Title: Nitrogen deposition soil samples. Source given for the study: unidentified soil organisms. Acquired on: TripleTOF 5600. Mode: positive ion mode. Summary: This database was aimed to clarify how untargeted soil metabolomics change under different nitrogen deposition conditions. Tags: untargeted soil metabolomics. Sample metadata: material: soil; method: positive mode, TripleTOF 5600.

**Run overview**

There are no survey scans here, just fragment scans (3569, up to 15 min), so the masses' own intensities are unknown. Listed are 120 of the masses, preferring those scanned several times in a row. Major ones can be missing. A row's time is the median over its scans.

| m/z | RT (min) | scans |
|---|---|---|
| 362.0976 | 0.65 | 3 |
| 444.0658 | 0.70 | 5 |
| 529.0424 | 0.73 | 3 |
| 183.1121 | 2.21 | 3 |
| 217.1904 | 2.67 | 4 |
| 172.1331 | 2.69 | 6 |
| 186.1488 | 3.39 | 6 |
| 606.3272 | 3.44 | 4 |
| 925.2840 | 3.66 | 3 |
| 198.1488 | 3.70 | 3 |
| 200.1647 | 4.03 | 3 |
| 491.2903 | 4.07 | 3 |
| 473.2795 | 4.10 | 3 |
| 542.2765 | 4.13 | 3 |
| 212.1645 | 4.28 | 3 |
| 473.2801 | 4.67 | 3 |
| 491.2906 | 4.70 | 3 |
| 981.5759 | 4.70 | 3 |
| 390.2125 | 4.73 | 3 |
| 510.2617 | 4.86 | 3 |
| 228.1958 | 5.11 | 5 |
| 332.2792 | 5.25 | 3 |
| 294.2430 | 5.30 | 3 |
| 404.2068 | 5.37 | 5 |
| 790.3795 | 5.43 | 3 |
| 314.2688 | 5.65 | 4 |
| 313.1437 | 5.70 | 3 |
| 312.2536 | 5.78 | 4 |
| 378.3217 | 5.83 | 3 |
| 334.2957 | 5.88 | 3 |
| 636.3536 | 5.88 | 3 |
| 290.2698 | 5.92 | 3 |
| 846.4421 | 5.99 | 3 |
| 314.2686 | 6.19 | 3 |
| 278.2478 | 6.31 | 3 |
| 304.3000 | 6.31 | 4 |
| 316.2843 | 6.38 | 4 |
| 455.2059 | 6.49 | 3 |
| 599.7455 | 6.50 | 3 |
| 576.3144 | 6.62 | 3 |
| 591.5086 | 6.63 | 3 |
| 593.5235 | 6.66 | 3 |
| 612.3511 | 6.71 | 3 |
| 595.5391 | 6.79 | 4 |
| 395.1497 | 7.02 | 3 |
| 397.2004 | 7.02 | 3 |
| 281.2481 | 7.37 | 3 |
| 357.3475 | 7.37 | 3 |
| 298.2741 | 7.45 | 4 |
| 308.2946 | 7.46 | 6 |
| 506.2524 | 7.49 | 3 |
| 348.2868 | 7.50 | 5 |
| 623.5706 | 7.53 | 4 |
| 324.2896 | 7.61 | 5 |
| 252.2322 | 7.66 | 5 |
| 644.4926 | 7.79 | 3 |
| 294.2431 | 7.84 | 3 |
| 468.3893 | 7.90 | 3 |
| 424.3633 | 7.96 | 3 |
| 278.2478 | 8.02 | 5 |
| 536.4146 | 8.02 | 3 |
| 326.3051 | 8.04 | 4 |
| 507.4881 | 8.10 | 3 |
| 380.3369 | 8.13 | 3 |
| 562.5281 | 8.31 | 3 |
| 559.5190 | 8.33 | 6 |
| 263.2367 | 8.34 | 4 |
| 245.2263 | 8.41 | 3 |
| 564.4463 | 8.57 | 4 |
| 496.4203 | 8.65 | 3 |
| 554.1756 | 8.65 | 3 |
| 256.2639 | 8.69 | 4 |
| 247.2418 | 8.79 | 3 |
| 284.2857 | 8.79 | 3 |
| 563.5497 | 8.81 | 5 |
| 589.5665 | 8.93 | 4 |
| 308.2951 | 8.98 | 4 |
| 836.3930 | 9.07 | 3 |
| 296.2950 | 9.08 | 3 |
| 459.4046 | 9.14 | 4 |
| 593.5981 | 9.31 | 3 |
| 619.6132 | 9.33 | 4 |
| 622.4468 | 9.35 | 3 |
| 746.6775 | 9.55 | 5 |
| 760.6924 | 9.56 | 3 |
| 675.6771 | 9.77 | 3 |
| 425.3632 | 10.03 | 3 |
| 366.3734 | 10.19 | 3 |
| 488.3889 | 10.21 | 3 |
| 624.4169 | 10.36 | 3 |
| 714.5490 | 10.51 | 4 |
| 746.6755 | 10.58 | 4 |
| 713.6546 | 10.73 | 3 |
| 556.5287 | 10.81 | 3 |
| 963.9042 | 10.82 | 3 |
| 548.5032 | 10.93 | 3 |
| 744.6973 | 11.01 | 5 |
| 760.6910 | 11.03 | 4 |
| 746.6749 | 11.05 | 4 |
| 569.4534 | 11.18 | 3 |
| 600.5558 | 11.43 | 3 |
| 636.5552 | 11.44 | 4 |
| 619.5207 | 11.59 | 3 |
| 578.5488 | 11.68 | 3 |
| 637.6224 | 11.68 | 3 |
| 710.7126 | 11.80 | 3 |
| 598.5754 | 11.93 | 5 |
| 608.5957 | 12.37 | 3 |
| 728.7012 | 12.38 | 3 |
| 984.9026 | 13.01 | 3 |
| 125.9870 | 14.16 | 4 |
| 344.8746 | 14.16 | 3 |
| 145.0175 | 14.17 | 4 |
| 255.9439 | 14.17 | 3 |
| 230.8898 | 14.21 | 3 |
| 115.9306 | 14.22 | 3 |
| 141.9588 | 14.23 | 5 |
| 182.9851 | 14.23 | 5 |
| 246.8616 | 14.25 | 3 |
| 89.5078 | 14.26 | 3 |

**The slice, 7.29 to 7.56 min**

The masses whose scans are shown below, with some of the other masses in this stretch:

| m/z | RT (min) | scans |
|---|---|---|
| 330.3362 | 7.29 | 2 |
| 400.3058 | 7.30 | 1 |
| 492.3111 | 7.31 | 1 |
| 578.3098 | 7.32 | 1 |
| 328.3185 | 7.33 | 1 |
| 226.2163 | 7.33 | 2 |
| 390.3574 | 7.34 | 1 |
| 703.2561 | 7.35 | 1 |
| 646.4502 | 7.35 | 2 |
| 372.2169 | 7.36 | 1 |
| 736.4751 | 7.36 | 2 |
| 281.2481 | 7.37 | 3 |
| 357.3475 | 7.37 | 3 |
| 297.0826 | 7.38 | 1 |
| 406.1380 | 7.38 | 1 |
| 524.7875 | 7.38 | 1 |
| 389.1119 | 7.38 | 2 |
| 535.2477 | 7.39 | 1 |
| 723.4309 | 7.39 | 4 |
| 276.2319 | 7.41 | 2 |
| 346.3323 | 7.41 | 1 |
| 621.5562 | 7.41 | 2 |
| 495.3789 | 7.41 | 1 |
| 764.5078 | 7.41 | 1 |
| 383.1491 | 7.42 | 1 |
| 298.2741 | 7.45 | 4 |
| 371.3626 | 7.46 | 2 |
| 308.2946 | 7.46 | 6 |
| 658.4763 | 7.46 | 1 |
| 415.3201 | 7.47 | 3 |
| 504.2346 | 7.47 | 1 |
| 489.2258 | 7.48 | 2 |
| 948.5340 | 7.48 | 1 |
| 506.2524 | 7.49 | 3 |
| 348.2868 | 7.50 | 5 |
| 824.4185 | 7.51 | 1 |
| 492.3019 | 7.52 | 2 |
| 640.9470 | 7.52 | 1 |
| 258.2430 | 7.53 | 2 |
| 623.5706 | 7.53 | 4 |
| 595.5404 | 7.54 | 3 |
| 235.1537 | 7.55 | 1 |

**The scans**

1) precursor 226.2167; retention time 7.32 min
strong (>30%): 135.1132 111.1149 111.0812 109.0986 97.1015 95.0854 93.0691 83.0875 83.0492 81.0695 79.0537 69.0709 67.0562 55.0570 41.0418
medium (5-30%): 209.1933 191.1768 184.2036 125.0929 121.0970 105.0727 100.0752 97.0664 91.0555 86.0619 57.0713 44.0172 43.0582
Ion formula C14H28NO+; adduct and structure open. This scan alone may not settle the call. Some main peaks are unassigned, so the spectrum may be mixed.

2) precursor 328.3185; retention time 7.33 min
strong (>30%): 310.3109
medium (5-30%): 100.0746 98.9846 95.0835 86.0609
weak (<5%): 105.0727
Ion C20H42NO2+, likely [M+H]+ of C20H41NO2; structure open. (p = 0.85).
Annotated peaks:
  86.0609 C4H8NO+
  100.0746 C5H10NO+
  310.3109 C20H40NO+ (H2O lost)

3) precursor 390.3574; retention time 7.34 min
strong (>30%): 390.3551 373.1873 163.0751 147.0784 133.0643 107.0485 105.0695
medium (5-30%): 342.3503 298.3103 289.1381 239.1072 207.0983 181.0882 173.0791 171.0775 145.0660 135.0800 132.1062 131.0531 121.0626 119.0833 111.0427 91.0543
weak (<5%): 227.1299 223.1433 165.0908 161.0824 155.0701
Best ion formula, uncertain: C22H48NO4+.

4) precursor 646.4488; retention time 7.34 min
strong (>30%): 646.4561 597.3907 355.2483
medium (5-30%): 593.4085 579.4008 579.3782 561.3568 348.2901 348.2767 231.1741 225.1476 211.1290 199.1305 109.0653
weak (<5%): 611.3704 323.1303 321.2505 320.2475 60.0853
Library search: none. Tentative formulas, best first: C41H60NO5+ 0.13.

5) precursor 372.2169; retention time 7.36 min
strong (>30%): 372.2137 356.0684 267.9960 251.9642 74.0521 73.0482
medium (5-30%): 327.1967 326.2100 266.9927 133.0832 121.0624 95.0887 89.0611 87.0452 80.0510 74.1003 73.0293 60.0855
Best ion formula, uncertain: C22H30NO4+. This ion alone may not settle the call. Some main peaks are unassigned, so the spectrum may be mixed.

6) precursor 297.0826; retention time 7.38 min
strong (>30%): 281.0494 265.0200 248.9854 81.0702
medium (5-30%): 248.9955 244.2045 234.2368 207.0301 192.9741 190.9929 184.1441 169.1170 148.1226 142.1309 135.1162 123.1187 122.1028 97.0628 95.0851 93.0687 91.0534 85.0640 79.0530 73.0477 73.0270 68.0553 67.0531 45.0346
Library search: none. No formula scored well. Low-mass fragments fit 81.0702 C6H9+, 73.0270 C3H5O2+, 45.0346 C2H5O+.

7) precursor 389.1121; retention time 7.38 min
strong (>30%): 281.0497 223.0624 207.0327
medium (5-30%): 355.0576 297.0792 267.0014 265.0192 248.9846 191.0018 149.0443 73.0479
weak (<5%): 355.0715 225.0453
Likely siloxane background ion. (p = 0.95)

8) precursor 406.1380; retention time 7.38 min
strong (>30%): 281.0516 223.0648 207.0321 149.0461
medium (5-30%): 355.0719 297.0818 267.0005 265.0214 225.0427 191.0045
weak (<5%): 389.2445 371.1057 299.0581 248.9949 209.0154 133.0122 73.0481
Likely siloxane background ion. (p = 0.95)

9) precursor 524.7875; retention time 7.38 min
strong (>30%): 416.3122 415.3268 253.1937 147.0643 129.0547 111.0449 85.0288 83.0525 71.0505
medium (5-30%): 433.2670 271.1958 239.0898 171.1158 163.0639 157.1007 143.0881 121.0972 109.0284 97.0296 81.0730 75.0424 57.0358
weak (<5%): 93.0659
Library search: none. No formula scored well. Low-mass fragments fit 97.0296 C5H5O2+, 85.0288 C4H5O2+, 75.0424 C3H7O2+, 71.0505 C4H7O+.

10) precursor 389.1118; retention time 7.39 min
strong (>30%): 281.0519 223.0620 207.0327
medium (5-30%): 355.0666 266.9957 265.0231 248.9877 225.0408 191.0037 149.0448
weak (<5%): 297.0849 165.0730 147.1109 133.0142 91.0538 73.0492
Likely siloxane background ion. (p = 0.95)

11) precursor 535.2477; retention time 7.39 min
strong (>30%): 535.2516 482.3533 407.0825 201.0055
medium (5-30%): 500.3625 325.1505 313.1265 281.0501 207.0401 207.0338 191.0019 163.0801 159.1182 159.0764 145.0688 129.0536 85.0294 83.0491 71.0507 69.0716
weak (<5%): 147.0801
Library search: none. No formula scored well. Low-mass fragments fit 85.0294 C4H5O2+, 71.0507 C4H7O+.

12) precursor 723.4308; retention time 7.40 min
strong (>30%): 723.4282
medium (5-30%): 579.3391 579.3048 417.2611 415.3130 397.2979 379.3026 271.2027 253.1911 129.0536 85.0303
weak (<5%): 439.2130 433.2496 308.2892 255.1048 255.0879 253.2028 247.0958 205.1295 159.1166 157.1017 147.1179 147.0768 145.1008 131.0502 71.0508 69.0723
Best ion formula, uncertain: C39H63O12+. (p = 0.66).
Chance of each structure for C39H62O12 [M+H]+:
  CC1CCC2(OC1)OC1CC3C4CC=C5CC(OC6OC(C)C(O)C(O)C6O)C(OC6OC(C)C(O)C(O)C6O)CC5(C)C4CCC3(C)C1C2C (0.09)
  CC1CCC2(OC1)OC1CC3C4CC=C5CC(OC6OC(COC7OC(C)C(O)C(O)C7O)C(O)C(O)C6O)CCC5(C)C4CCC3(C)C1C2C (0.05)
  CC1CCC2(OC1)OC1CCC3C4CC=C5CC(OC6OC(CO)C(O)C(OC7OCC(O)C(O)C7O)C6O)CCC5(C)C4CCC3(C)C1C2C (0.04)
  not listed (0.82)
Annotated peaks:
  71.0508 C4H7O+
  129.0536 C6H9O3+
  131.0502 C9H7O+
  145.1008 C11H13+
  147.1179 C11H15+
  157.1017 C12H13+
  159.1166 C12H15+
  247.0958 C14H15O4+
  255.0879 C12H15O6+
  255.1048 C9H19O8+
  271.2027 C19H27O+
  397.2979 C23H41O5+
  417.2611 C25H37O5+
  439.2130 C19H35O11+
  579.3391 C28H51O12+
  723.4282 C39H63O12+ (precursor)

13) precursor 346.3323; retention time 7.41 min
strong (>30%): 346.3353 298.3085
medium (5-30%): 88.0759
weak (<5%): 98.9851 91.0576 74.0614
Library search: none. Tentative formulas, best first: C20H44NO3+ 0.62. Assuming C20H44NO3+: peaks explained: 298.3085 C19H40NO+, 88.0759 C4H10NO+, 74.0614 C3H8NO+.

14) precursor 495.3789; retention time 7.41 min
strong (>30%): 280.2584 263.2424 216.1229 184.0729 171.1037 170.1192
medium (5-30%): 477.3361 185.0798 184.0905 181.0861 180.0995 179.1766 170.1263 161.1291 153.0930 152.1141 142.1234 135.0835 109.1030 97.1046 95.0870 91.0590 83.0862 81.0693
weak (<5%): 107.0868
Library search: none. No formula scored well. Low-mass fragments fit 95.0870 C7H11+, 83.0862 C6H11+.

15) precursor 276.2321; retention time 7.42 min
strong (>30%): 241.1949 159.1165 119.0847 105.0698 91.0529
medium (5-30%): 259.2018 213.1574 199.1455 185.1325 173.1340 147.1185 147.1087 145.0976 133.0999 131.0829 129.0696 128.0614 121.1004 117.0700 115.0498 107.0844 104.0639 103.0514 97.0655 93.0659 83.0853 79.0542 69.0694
Best ion formula, uncertain: C18H30NO+. (p = 0.78).
Annotated peaks:
  69.0694 C5H9+
  79.0542 C6H7+
  83.0853 C6H11+
  91.0529 C7H7+
  97.0655 C6H9O+
  105.0698 C8H9+
  107.0844 C8H11+
  117.0700 C9H9+
  119.0847 C9H11+
  121.1004 C9H13+
  129.0696 C10H9+
  133.0999 C10H13+
  159.1165 C12H15+
  173.1340 C13H17+
  241.1949 C18H25+ (H2O + NH3 lost)

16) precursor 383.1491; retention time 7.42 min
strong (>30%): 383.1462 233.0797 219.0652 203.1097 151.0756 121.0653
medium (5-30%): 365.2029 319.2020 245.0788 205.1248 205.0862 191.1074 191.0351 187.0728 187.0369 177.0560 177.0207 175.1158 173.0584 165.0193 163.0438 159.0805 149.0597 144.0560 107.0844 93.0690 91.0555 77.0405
Ion C22H23O6+, likely [M+H]+ of C22H22O6; structure open. (p = 0.73).
Annotated peaks:
  91.0555 C7H7+
  93.0690 C7H9+
  107.0844 C8H11+
  121.0653 C8H9O+
  149.0597 C9H9O2+
  151.0756 C9H11O2+
  159.0805 C11H11O+
  165.0193 C8H5O4+
  173.0584 C11H9O2+
  177.0560 C10H9O3+
  187.0369 C11H7O3+
  191.0351 C10H7O4+
  191.1074 C12H15O2+
  205.0862 C12H13O3+
  219.0652 C12H11O4+
  233.0797 C13H13O4+
  245.0788 C14H13O4+
  383.1462 C22H23O6+ (precursor)

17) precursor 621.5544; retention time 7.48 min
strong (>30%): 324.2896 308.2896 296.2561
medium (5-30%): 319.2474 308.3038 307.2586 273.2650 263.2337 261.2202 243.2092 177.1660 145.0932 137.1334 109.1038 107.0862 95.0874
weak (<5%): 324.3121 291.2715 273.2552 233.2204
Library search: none. No formula scored well. Low-mass fragments fit 137.1334 C10H17+, 107.0862 C8H11+.

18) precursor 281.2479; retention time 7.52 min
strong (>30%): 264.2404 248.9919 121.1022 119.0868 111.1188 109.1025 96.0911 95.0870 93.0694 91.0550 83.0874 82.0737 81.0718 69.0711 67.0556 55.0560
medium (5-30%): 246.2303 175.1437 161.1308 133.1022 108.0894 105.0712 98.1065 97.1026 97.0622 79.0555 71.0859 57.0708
Ion formula C18H33O2+; adduct and structure open. This scan alone may not settle the call. Some main peaks are unassigned, so the spectrum may be mixed.

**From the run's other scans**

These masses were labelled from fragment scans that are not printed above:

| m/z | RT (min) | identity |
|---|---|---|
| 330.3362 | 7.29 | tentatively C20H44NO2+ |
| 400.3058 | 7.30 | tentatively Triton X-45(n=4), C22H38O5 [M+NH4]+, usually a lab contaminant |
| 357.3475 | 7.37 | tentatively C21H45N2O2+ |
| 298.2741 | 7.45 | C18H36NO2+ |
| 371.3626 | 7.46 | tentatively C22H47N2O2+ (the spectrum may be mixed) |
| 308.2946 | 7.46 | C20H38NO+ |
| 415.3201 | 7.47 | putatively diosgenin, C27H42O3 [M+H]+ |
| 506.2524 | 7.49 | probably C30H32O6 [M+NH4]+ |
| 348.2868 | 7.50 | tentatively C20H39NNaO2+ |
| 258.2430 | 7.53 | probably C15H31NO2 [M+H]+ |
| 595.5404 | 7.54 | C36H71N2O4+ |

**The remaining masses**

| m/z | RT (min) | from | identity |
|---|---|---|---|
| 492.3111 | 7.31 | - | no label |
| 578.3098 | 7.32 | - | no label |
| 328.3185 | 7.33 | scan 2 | probably C20H41NO2 [M+H]+ |
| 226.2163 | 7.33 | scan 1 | probably C14H28NO+ (the spectrum may be mixed) |
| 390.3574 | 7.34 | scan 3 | tentatively C22H48NO4+ |
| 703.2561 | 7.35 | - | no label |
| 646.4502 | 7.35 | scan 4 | no label |
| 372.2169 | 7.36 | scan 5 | tentatively C22H30NO4+ (the spectrum may be mixed) |
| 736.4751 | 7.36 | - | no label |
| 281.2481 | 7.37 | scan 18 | probably C18H33O2+ (the spectrum may be mixed) |
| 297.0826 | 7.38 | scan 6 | no label |
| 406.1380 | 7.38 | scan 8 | probably a siloxane background ion |
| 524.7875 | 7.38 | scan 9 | no label |
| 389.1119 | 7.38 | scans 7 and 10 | probably a siloxane background ion |
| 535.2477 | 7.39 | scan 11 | no label |
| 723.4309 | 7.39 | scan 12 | tentatively C39H63O12+ |
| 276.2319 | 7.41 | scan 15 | tentatively C18H30NO+ |
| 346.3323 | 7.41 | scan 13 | no label |
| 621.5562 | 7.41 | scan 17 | no label |
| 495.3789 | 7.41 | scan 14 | no label |
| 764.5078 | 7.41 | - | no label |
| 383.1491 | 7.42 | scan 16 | probably C22H22O6 [M+H]+ |
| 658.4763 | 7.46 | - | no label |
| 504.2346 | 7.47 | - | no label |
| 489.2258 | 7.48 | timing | probably [M+H]+ of the molecule that gives 506.2524 (C30H32O6) |
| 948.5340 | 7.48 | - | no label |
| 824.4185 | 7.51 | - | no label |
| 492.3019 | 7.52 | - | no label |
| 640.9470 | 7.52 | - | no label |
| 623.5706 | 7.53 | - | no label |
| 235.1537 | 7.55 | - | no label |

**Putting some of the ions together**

- At 7.49 min, 2 masses probably come from one molecule, C30H32O6: 506.2524 [M+NH4]+ and 489.2258 [M+H]+.